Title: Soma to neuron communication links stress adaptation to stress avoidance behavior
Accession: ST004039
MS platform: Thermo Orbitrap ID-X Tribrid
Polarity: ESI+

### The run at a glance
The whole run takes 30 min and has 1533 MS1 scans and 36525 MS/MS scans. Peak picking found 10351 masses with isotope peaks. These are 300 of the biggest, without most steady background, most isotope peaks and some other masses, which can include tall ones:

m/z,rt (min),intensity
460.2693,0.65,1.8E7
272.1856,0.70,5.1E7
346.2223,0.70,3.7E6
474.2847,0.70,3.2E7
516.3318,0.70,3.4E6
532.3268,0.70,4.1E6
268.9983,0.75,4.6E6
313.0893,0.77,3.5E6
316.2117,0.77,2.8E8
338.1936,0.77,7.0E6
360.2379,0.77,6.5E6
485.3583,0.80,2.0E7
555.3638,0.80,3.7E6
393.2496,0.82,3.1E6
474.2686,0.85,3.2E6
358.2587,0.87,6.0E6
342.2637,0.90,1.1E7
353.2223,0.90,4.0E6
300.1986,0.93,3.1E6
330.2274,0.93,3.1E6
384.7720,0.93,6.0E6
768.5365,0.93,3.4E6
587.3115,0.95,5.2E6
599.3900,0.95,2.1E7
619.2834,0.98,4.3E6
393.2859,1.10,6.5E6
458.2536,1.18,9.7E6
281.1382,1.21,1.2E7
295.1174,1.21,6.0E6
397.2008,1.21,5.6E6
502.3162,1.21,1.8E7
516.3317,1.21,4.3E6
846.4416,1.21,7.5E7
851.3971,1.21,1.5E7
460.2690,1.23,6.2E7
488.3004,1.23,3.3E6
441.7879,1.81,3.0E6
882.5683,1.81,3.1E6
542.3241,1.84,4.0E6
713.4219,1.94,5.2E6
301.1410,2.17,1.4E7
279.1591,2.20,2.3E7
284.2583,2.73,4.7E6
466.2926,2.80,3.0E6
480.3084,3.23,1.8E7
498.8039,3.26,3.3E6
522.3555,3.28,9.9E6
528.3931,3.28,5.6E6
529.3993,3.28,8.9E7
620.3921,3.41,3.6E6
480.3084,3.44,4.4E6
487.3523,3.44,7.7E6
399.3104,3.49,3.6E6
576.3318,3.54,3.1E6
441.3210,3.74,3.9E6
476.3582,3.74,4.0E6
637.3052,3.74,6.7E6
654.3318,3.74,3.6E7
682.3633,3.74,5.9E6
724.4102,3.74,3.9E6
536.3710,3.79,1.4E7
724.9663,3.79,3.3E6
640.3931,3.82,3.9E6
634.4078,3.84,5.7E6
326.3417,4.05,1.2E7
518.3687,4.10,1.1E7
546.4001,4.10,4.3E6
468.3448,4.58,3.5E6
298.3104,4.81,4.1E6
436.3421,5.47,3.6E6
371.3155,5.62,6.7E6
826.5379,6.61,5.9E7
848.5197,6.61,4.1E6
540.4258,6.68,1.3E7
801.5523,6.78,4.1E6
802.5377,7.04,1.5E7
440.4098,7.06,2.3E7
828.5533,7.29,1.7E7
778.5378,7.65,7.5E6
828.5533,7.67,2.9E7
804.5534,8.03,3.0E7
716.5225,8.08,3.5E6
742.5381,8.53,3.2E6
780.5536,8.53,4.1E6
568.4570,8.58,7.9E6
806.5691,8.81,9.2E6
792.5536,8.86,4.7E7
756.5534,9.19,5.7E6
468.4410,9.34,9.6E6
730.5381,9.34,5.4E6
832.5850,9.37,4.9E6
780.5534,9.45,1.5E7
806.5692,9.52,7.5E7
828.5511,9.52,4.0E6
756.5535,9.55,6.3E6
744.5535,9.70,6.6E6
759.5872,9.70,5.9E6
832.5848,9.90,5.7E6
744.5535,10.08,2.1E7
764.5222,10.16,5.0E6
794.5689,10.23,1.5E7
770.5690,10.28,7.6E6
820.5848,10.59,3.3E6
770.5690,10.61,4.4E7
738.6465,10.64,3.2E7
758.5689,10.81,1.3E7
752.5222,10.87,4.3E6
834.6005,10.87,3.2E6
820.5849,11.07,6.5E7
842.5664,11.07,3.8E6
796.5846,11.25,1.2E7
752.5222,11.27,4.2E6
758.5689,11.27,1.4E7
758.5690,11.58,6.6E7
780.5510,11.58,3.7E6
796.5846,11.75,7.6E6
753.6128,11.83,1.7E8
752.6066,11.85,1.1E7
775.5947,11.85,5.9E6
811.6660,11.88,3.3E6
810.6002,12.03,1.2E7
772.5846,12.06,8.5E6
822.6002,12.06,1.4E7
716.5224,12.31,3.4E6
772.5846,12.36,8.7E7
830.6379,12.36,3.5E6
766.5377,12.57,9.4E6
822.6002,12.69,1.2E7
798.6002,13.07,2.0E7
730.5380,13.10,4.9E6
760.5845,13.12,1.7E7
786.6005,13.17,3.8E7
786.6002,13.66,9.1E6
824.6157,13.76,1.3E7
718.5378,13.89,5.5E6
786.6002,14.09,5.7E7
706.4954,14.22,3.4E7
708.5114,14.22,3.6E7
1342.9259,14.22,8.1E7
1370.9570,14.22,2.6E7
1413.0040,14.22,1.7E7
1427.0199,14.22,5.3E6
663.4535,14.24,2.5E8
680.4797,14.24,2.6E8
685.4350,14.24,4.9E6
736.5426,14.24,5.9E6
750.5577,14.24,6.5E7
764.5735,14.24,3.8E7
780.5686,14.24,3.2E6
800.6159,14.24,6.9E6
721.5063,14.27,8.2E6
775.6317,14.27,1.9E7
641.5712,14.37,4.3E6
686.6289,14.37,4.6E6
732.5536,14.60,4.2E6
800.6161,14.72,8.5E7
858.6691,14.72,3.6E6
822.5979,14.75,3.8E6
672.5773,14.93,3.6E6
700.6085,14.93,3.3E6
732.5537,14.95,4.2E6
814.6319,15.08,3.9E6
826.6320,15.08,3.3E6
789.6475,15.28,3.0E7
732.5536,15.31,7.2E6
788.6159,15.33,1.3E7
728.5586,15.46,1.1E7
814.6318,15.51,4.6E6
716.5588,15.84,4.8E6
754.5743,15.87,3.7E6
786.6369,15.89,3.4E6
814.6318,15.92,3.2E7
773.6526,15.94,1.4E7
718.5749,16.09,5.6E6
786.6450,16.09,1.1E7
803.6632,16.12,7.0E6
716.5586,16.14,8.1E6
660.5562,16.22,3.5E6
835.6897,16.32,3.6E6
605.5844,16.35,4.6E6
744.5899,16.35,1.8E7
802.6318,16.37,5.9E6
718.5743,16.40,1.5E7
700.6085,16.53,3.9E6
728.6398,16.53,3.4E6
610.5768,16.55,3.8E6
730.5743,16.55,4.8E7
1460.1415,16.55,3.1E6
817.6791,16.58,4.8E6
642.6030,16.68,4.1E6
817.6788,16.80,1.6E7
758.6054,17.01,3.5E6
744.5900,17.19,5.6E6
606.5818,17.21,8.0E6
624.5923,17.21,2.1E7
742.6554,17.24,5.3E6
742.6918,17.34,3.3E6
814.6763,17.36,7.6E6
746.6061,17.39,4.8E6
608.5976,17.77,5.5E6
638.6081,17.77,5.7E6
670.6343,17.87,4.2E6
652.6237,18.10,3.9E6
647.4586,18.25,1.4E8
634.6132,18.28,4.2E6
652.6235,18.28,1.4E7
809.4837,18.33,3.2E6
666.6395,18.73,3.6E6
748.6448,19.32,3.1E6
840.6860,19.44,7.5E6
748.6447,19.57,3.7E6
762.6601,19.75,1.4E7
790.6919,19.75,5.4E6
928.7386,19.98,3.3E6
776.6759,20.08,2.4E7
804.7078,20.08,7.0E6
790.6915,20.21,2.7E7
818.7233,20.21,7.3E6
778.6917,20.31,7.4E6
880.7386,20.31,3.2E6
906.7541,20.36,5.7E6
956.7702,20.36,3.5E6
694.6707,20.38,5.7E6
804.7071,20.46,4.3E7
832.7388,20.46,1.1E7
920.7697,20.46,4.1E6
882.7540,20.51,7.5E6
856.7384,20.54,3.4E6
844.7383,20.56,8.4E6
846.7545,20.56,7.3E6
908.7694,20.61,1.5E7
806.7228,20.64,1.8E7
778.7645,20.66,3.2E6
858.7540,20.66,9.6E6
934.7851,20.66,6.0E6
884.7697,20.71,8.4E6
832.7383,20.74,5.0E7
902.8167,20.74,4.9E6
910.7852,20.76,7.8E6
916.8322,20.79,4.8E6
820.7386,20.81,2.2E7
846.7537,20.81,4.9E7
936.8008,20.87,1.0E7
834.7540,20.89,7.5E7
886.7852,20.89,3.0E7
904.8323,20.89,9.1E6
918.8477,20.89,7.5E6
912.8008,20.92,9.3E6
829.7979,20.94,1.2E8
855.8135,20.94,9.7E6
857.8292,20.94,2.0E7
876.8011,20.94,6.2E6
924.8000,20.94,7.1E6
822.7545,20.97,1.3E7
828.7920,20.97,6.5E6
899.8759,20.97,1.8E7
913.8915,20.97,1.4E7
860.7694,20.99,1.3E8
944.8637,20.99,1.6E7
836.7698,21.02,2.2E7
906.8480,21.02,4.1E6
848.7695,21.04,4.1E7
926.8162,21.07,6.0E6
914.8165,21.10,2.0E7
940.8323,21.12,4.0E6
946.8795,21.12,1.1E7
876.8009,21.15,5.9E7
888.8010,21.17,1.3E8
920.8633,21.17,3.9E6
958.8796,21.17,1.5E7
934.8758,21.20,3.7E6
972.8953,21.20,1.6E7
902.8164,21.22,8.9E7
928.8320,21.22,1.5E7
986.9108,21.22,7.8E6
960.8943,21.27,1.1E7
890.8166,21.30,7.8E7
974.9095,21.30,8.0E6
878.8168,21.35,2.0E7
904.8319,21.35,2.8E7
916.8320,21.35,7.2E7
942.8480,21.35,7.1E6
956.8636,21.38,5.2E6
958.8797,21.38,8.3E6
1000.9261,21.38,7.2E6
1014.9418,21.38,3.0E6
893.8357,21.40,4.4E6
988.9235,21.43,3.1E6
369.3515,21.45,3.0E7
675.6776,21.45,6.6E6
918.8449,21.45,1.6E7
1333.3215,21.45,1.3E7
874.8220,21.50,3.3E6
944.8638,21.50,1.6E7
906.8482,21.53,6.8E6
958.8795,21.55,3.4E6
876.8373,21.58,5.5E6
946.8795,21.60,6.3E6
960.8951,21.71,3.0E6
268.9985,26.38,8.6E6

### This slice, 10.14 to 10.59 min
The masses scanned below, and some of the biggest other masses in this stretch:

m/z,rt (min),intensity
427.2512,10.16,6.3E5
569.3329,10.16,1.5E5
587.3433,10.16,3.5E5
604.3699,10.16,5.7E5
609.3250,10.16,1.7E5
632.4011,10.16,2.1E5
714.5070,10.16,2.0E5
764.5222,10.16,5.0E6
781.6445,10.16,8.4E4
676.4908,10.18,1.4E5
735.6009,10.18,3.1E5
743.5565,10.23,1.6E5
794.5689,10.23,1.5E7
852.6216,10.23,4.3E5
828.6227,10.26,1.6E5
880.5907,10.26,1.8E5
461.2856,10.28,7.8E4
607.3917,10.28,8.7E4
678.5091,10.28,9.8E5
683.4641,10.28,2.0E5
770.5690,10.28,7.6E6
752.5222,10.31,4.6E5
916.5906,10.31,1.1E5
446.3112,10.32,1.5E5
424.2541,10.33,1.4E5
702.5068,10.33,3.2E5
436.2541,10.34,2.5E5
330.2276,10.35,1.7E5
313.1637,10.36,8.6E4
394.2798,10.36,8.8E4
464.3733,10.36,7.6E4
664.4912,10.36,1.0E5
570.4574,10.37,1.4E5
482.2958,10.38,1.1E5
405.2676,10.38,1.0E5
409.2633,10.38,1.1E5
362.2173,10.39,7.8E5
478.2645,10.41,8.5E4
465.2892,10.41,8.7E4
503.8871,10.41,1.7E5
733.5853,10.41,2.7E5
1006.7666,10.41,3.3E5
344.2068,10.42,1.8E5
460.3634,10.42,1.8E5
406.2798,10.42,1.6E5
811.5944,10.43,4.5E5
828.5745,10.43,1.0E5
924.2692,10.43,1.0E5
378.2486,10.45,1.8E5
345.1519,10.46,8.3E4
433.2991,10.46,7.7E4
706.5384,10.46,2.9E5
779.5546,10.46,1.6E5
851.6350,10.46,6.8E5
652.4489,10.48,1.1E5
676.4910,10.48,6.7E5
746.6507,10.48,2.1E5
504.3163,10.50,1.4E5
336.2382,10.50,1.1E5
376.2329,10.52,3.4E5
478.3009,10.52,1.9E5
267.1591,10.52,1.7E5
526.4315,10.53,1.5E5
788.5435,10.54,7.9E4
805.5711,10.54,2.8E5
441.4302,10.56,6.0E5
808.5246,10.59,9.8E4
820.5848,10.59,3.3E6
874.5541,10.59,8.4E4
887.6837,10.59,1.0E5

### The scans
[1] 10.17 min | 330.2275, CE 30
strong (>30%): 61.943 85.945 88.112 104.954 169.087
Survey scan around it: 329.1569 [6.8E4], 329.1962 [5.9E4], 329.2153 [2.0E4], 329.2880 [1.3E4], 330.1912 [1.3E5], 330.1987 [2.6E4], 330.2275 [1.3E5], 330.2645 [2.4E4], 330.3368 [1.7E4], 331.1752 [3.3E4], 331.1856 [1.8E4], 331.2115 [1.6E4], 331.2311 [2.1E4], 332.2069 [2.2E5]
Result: The ion is C17H32NO5+. (p = 0.98).
Fragment ions: 88.112 C5H14N+; 169.087 C9H13O3+ (C8H19NO2 lost)

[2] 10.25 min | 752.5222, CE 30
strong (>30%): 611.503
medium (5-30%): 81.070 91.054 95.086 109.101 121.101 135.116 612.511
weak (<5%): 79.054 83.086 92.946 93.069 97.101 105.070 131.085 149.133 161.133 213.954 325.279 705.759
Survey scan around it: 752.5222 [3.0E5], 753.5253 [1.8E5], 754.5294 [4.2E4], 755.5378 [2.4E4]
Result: [M+H]+ of PE 37:5, C42H74NO8P (rule-based lipid annotation).
Fragment ions: 79.054 C6H7+; 81.070 C6H9+; 83.086 C6H11+; 91.054 C7H7+; 93.069 C7H9+; 95.086 C7H11+; 97.101 C7H13+; 105.070 C8H9+; 109.101 C8H13+; 121.101 C9H13+; 131.085 C10H11+; 135.116 C10H15+; 149.133 C11H17+; 161.133 C12H17+; 611.503 C40H67O4+ (C2H8NO4P lost); 612.511 C36H71NO4P+ (C6H4O4 lost)

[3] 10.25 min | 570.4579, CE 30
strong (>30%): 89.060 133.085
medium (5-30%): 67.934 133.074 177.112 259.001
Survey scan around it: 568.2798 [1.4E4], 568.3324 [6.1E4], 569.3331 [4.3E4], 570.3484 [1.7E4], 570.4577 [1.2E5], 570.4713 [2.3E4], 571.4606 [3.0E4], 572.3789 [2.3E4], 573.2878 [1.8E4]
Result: Likely formula C29H60O9 ([M+NH4]+, ion C29H64NO9+). (p = 0.92). Likely class: Organooxygen compounds.
Structure candidates for C29H60O9 [M+NH4]+, most likely first: CCCCCCCCCCCC(C)OCCOCCOCCOCCOCCOCCOCCOCCO 26%; CCCCCCCCCCCCCOCCOCCOCCOCCOCCOCCOCCOCCO 14%; CCCCCCCCCCC(CC)OCCOCCOCCOCCOCCOCCOCCOCCO (in silico) 4%; CCCCCCC(CCCCCC)OCCOCCOCCOCCOCCOCCOCCOCCO (in silico) 3%; none of these 53%
Fragment ions: 89.060 C4H9O2+; 133.085 C6H13O3+; 177.112 C8H17O4+

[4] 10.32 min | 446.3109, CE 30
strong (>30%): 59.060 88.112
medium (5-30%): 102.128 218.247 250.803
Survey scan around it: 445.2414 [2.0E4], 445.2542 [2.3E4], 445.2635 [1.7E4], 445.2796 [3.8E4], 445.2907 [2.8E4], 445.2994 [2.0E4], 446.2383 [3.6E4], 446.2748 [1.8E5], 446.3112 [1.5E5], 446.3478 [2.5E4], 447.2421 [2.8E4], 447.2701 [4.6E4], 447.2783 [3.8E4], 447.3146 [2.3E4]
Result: Low-mass fragments fit 102.128 C6H16N+, 88.112 C5H14N+, 59.060 C2H7N2+. No confident formula. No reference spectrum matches. The spectrum may be mixed.

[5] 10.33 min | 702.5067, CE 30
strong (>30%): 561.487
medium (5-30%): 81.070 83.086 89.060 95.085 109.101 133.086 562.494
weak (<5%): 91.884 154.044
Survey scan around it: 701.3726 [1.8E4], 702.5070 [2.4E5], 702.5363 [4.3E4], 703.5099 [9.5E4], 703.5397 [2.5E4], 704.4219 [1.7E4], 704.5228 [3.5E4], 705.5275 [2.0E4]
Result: [M+H]+ of PE 33:2, C38H72NO8P (rule-based lipid annotation).
Fragment ions: 81.070 C6H9+; 83.086 C6H11+; 95.085 C7H11+; 109.101 C8H13+; 561.487 C36H65O4+ (C2H8NO4P lost); 562.494 C32H69NO4P+ (C6H4O4 lost)

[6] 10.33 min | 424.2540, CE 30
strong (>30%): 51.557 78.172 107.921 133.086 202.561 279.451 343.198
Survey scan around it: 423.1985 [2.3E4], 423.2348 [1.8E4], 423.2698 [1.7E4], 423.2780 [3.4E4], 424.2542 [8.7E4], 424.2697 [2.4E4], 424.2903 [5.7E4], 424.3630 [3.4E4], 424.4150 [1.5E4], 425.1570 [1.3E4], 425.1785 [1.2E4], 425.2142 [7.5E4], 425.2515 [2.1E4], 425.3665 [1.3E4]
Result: Best ion formula, uncertain: C19H38NO9+. Another ion of the same compound would help confirm this. Much of the strong signal is not assigned to this ion. The spectrum may be mixed.

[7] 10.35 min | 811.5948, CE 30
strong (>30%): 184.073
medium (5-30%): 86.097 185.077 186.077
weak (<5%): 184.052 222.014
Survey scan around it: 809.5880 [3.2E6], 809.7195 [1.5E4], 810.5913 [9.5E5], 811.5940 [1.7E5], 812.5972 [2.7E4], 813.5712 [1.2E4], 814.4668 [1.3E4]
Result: Best ion formula, uncertain: C45H84N2O8P+.
Fragment ions: 86.097 C5H12N+; 184.073 C5H15NO4P+

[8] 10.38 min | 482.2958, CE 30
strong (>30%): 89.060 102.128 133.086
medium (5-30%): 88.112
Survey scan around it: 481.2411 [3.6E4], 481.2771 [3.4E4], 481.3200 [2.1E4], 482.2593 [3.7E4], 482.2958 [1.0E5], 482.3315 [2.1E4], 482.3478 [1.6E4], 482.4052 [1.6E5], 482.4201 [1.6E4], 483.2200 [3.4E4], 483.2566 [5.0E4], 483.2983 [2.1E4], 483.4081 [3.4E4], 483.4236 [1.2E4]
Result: The ion is C22H44NO10+. A better scan would help confirm this. (p = 0.95) The spectrum may be mixed.
Fragment ions: 88.112 C5H14N+; 89.060 C4H9O2+; 102.128 C6H16N+; 133.086 C6H13O3+

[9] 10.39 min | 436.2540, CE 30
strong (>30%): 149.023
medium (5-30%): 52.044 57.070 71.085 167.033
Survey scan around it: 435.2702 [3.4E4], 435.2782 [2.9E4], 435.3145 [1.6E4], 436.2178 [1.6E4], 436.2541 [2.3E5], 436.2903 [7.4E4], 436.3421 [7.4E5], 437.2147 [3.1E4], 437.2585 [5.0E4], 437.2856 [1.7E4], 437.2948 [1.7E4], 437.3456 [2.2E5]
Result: Low-mass fragments fit 71.085 C5H11+, 57.070 C4H9+. No confident formula. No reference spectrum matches. The spectrum may be mixed.

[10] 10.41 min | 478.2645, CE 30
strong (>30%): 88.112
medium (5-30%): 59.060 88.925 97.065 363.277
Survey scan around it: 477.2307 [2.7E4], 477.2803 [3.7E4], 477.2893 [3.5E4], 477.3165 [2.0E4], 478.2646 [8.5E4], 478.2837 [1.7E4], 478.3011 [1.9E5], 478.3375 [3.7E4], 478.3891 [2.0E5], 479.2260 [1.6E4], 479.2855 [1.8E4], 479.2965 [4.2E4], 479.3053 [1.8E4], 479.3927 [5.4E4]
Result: Low-mass fragments fit 97.065 C6H9O+, 88.112 C5H14N+, 59.060 C2H7N2+. No confident formula. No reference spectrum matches. The spectrum may be mixed.

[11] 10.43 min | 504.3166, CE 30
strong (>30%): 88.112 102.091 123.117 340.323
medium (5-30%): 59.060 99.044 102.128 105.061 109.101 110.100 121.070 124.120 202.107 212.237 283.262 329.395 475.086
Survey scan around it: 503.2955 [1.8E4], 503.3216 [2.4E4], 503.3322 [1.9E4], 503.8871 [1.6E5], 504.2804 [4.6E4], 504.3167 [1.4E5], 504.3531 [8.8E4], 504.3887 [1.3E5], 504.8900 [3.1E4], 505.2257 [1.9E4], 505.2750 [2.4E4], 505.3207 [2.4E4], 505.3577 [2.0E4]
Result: Low-mass fragments fit 123.117 C9H15+, 109.101 C8H13+, 102.128 C6H16N+, 102.091 C5H12NO+, 99.044 C5H7O2+, 88.112 C5H14N+, 59.060 C2H7N2+. No confident formula. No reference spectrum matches. The spectrum may be mixed.

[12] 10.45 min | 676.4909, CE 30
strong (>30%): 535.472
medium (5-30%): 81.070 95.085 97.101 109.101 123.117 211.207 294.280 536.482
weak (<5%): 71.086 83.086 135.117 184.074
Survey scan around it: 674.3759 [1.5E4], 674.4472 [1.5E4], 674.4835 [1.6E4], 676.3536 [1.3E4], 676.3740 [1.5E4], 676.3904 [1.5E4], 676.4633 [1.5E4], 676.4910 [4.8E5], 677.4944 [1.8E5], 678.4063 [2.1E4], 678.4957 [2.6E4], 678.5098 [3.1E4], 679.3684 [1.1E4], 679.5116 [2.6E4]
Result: phosphatidylethanolamine; PE 31:1; C36H70NO8P; [M+H]+.
Fragment ions: 81.070 C6H9+; 83.086 C6H11+; 95.085 C7H11+; 97.101 C7H13+; 109.101 C8H13+; 123.117 C9H15+; 135.117 C10H15+; 535.472 C34H63O4+ (C2H8NO4P lost)

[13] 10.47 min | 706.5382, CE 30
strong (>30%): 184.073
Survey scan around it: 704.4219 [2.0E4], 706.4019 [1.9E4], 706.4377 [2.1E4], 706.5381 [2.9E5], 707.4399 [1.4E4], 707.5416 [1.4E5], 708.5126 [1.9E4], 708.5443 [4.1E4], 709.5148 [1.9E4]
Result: [M+H]+ of PC 30:0, C38H76NO8P (rule-based lipid annotation).
Fragment ions: 184.073 C5H15NO4P+

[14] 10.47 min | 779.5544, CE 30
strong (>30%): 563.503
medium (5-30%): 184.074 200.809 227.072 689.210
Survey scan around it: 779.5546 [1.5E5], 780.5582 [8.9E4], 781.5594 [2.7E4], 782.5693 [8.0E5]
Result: Tentatively the lipid PS 34:1 (C40H76NO10P, [M+NH4]+). (p = 0.62).
Fragment ions: 563.503 C36H67O4+

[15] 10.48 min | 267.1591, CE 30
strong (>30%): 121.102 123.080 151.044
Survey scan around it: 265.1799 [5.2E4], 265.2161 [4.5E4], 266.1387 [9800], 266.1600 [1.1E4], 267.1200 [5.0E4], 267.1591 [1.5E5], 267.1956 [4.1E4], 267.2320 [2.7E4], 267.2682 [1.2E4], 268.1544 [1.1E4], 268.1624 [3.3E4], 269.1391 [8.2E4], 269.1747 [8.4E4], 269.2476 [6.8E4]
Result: The ion is C15H23O4+. (p = 0.99).
Structure candidates for C15H22O4 [M+H]+, most likely first: CC(=O)C=CC12OC1(C)C(OC(C)=O)CCC2(C)C 9%; CC(=O)C=CC1(C)C(=O)CCC(OC(C)=O)C1(C)C 4%; none of these 87%
Fragment ions: 121.102 C9H13+ (C6H10O4 lost); 123.080 C8H11O+ (C7H12O3 lost)

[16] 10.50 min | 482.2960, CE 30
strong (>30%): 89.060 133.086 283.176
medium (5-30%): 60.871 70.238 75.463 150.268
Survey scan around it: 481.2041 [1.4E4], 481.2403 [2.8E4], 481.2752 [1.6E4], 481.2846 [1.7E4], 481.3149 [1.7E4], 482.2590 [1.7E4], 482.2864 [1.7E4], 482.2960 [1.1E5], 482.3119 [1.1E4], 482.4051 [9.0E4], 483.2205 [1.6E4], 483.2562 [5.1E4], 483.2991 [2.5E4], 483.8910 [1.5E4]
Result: The ion is C22H44NO10+. (p = 0.98) The spectrum may be mixed.
Fragment ions: 89.060 C4H9O2+; 133.086 C6H13O3+

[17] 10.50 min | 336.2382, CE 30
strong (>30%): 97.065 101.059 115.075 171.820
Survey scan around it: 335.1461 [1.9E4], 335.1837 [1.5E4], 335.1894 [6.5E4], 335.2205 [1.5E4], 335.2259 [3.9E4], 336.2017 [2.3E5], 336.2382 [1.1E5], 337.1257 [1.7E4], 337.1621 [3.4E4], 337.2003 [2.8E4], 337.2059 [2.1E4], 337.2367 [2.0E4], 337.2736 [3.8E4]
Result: The ion is C16H34NO6+. (p = 0.99).
Fragment ions: 97.065 C6H9O+; 101.059 C5H9O2+; 115.075 C6H11O2+

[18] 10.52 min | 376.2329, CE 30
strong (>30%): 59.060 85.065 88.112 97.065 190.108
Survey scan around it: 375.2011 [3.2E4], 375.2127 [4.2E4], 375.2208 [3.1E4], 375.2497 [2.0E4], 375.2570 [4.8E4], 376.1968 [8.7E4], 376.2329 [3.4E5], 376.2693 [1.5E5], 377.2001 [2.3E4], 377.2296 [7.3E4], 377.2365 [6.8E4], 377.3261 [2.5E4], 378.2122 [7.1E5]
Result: Best ion formula, uncertain: C18H34NO7+. A better scan would help confirm this. (p = 0.88).
Fragment ions: 85.065 C5H9O+; 88.112 C5H14N+; 97.065 C6H9O+; 190.108 C8H16NO4+ (C10H18O3 lost)

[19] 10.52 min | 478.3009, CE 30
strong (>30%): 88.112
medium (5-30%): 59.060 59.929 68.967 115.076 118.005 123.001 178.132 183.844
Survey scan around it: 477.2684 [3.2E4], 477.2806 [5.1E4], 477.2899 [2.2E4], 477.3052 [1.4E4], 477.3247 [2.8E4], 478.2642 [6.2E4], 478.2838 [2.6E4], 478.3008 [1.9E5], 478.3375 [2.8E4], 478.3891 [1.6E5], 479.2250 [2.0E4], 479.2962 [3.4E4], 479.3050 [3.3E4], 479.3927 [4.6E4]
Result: Low-mass fragments fit 115.076 C6H11O2+, 88.112 C5H14N+, 59.060 C2H7N2+. No confident formula. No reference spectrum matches. The spectrum may be mixed.

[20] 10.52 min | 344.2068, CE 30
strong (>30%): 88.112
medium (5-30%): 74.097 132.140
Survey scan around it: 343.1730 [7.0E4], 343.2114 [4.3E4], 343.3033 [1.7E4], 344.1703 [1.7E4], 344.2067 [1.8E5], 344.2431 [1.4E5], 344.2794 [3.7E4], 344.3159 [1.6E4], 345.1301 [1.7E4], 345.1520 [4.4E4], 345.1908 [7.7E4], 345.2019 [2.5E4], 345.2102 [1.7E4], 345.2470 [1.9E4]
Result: Best ion formula, uncertain: C17H30NO6+. Another ion of the same compound would help confirm this. (p = 0.60) The spectrum may be mixed.
Fragment ions: 74.097 C4H12N+; 88.112 C5H14N+

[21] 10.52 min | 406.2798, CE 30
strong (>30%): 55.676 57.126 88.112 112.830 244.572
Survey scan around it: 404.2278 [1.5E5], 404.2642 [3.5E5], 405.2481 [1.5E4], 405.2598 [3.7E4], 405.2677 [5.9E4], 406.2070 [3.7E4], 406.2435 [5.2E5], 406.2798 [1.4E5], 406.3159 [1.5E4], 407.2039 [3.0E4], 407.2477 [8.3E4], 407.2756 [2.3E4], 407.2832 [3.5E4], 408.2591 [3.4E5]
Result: Best ion formula, uncertain: C20H40NO7+. A better scan would help confirm this. Much of the strong signal is not assigned to this ion. The spectrum may be mixed.

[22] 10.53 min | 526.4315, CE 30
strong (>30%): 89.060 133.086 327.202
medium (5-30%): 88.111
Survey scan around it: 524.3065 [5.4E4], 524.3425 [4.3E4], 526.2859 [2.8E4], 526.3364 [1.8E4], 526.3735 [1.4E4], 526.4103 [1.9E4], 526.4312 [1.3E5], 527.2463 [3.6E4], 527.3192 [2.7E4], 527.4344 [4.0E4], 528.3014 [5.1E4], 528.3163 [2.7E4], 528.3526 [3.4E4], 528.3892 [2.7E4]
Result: Best ion formula, uncertain: C27H60NO8+. (p = 0.62)

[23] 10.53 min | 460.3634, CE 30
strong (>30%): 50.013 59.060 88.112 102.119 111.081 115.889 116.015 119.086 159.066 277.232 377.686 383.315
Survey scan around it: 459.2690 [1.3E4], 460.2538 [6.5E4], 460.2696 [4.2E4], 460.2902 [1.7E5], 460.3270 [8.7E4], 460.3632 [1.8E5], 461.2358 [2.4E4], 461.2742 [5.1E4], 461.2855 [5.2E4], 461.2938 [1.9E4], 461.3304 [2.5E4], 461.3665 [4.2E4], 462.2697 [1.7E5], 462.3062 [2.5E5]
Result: The ion is C25H50NO6+. A better scan would help confirm this. The spectrum may be mixed.

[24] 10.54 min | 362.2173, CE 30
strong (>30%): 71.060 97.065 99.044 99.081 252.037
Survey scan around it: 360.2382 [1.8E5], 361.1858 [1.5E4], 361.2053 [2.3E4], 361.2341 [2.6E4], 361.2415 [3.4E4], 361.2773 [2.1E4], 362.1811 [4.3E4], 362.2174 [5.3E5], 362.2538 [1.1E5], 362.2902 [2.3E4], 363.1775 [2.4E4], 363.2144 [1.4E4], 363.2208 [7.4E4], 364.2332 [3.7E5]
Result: Best ion formula, uncertain: C17H32NO7+. A better scan would help confirm this. (p = 0.70).
Structure candidates for C17H28O7 [M+NH4]+, most likely first: [6-oxo-6-(2-prop-2-enoyloxyethoxy)hexyl] 6-hydroxyhexanoate, C=CC(=O)OCCOC(=O)CCCCCOC(=O)CCCCCO 28%; none of these 72%
Fragment ions: 97.065 C6H9O+; 99.044 C5H7O2+; 99.081 C6H11O+

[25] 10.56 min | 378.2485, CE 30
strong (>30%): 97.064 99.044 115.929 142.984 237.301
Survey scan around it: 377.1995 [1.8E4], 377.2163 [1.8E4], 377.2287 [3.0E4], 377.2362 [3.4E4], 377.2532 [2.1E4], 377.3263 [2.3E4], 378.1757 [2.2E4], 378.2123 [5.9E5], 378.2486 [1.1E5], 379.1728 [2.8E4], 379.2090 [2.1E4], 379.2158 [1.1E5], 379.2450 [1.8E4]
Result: Best ion formula, uncertain: C18H36NO7+. The spectrum may be mixed.

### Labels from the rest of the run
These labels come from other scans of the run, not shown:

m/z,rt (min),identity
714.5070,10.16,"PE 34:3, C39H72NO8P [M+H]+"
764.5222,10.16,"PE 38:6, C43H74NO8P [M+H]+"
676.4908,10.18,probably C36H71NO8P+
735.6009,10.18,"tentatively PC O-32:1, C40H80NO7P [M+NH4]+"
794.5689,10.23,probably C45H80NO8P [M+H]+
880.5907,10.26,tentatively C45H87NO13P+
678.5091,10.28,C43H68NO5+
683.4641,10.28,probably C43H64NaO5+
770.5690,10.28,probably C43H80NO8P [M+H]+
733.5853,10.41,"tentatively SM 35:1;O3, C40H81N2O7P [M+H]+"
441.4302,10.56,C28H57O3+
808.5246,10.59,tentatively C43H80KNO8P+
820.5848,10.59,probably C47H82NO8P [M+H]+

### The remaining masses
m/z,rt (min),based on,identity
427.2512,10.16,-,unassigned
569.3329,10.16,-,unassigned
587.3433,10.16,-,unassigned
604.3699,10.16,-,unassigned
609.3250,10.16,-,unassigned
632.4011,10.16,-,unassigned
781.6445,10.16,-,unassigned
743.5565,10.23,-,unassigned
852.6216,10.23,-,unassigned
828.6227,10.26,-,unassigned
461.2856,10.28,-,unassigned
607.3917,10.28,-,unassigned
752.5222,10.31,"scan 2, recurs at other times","PE 37:5, C42H74NO8P [M+H]+ (perhaps background, or a peak's tail)"
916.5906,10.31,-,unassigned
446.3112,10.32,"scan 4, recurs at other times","unassigned (perhaps background, or a peak's tail)"
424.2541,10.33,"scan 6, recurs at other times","tentatively C19H38NO9+ (the spectrum may be mixed) (perhaps background, or a peak's tail)"
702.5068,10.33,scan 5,"PE 33:2, C38H72NO8P [M+H]+"
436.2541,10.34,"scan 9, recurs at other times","unassigned (perhaps background, or a peak's tail)"
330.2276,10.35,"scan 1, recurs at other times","C17H32NO5+ (perhaps background, or a peak's tail)"
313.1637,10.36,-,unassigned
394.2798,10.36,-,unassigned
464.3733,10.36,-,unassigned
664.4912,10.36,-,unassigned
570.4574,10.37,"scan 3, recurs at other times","probably C29H60O9 [M+NH4]+ (perhaps background, or a peak's tail)"
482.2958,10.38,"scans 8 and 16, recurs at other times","probably C22H44NO10+ (the spectrum may be mixed) (perhaps background, or a peak's tail)"
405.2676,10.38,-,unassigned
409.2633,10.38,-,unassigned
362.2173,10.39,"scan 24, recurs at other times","tentatively C17H32NO7+ (perhaps background, or a peak's tail)"
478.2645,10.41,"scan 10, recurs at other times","unassigned (perhaps background, or a peak's tail)"
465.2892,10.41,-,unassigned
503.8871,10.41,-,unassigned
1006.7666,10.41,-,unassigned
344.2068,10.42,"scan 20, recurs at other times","tentatively C17H30NO6+ (the spectrum may be mixed) (perhaps background, or a peak's tail)"
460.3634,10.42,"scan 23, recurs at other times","probably C25H50NO6+ (the spectrum may be mixed) (perhaps background, or a peak's tail)"
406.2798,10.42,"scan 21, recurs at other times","tentatively C20H40NO7+ (the spectrum may be mixed) (perhaps background, or a peak's tail)"
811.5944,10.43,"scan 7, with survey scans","probably an isotope peak of 808.5846, and not the ion that its scan alone suggests"
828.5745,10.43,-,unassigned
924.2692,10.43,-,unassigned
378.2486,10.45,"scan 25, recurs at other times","tentatively C18H36NO7+ (the spectrum may be mixed) (perhaps background, or a peak's tail)"
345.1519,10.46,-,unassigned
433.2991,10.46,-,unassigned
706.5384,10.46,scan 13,"PC 30:0, C38H76NO8P [M+H]+"
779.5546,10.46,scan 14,"tentatively PS 34:1, C40H76NO10P [M+NH4]+"
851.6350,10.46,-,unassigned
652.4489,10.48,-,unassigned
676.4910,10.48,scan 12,"PE 31:1, C36H70NO8P [M+H]+"
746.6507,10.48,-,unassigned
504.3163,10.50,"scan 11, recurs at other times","unassigned (perhaps background, or a peak's tail)"
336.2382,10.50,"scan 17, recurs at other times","C16H34NO6+ (perhaps background, or a peak's tail)"
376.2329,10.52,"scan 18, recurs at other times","tentatively C18H34NO7+ (perhaps background, or a peak's tail)"
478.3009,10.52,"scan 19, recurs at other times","unassigned (perhaps background, or a peak's tail)"
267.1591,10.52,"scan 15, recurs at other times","C15H23O4+ (perhaps background, or a peak's tail)"
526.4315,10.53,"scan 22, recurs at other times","tentatively C27H60NO8+ (perhaps background, or a peak's tail)"
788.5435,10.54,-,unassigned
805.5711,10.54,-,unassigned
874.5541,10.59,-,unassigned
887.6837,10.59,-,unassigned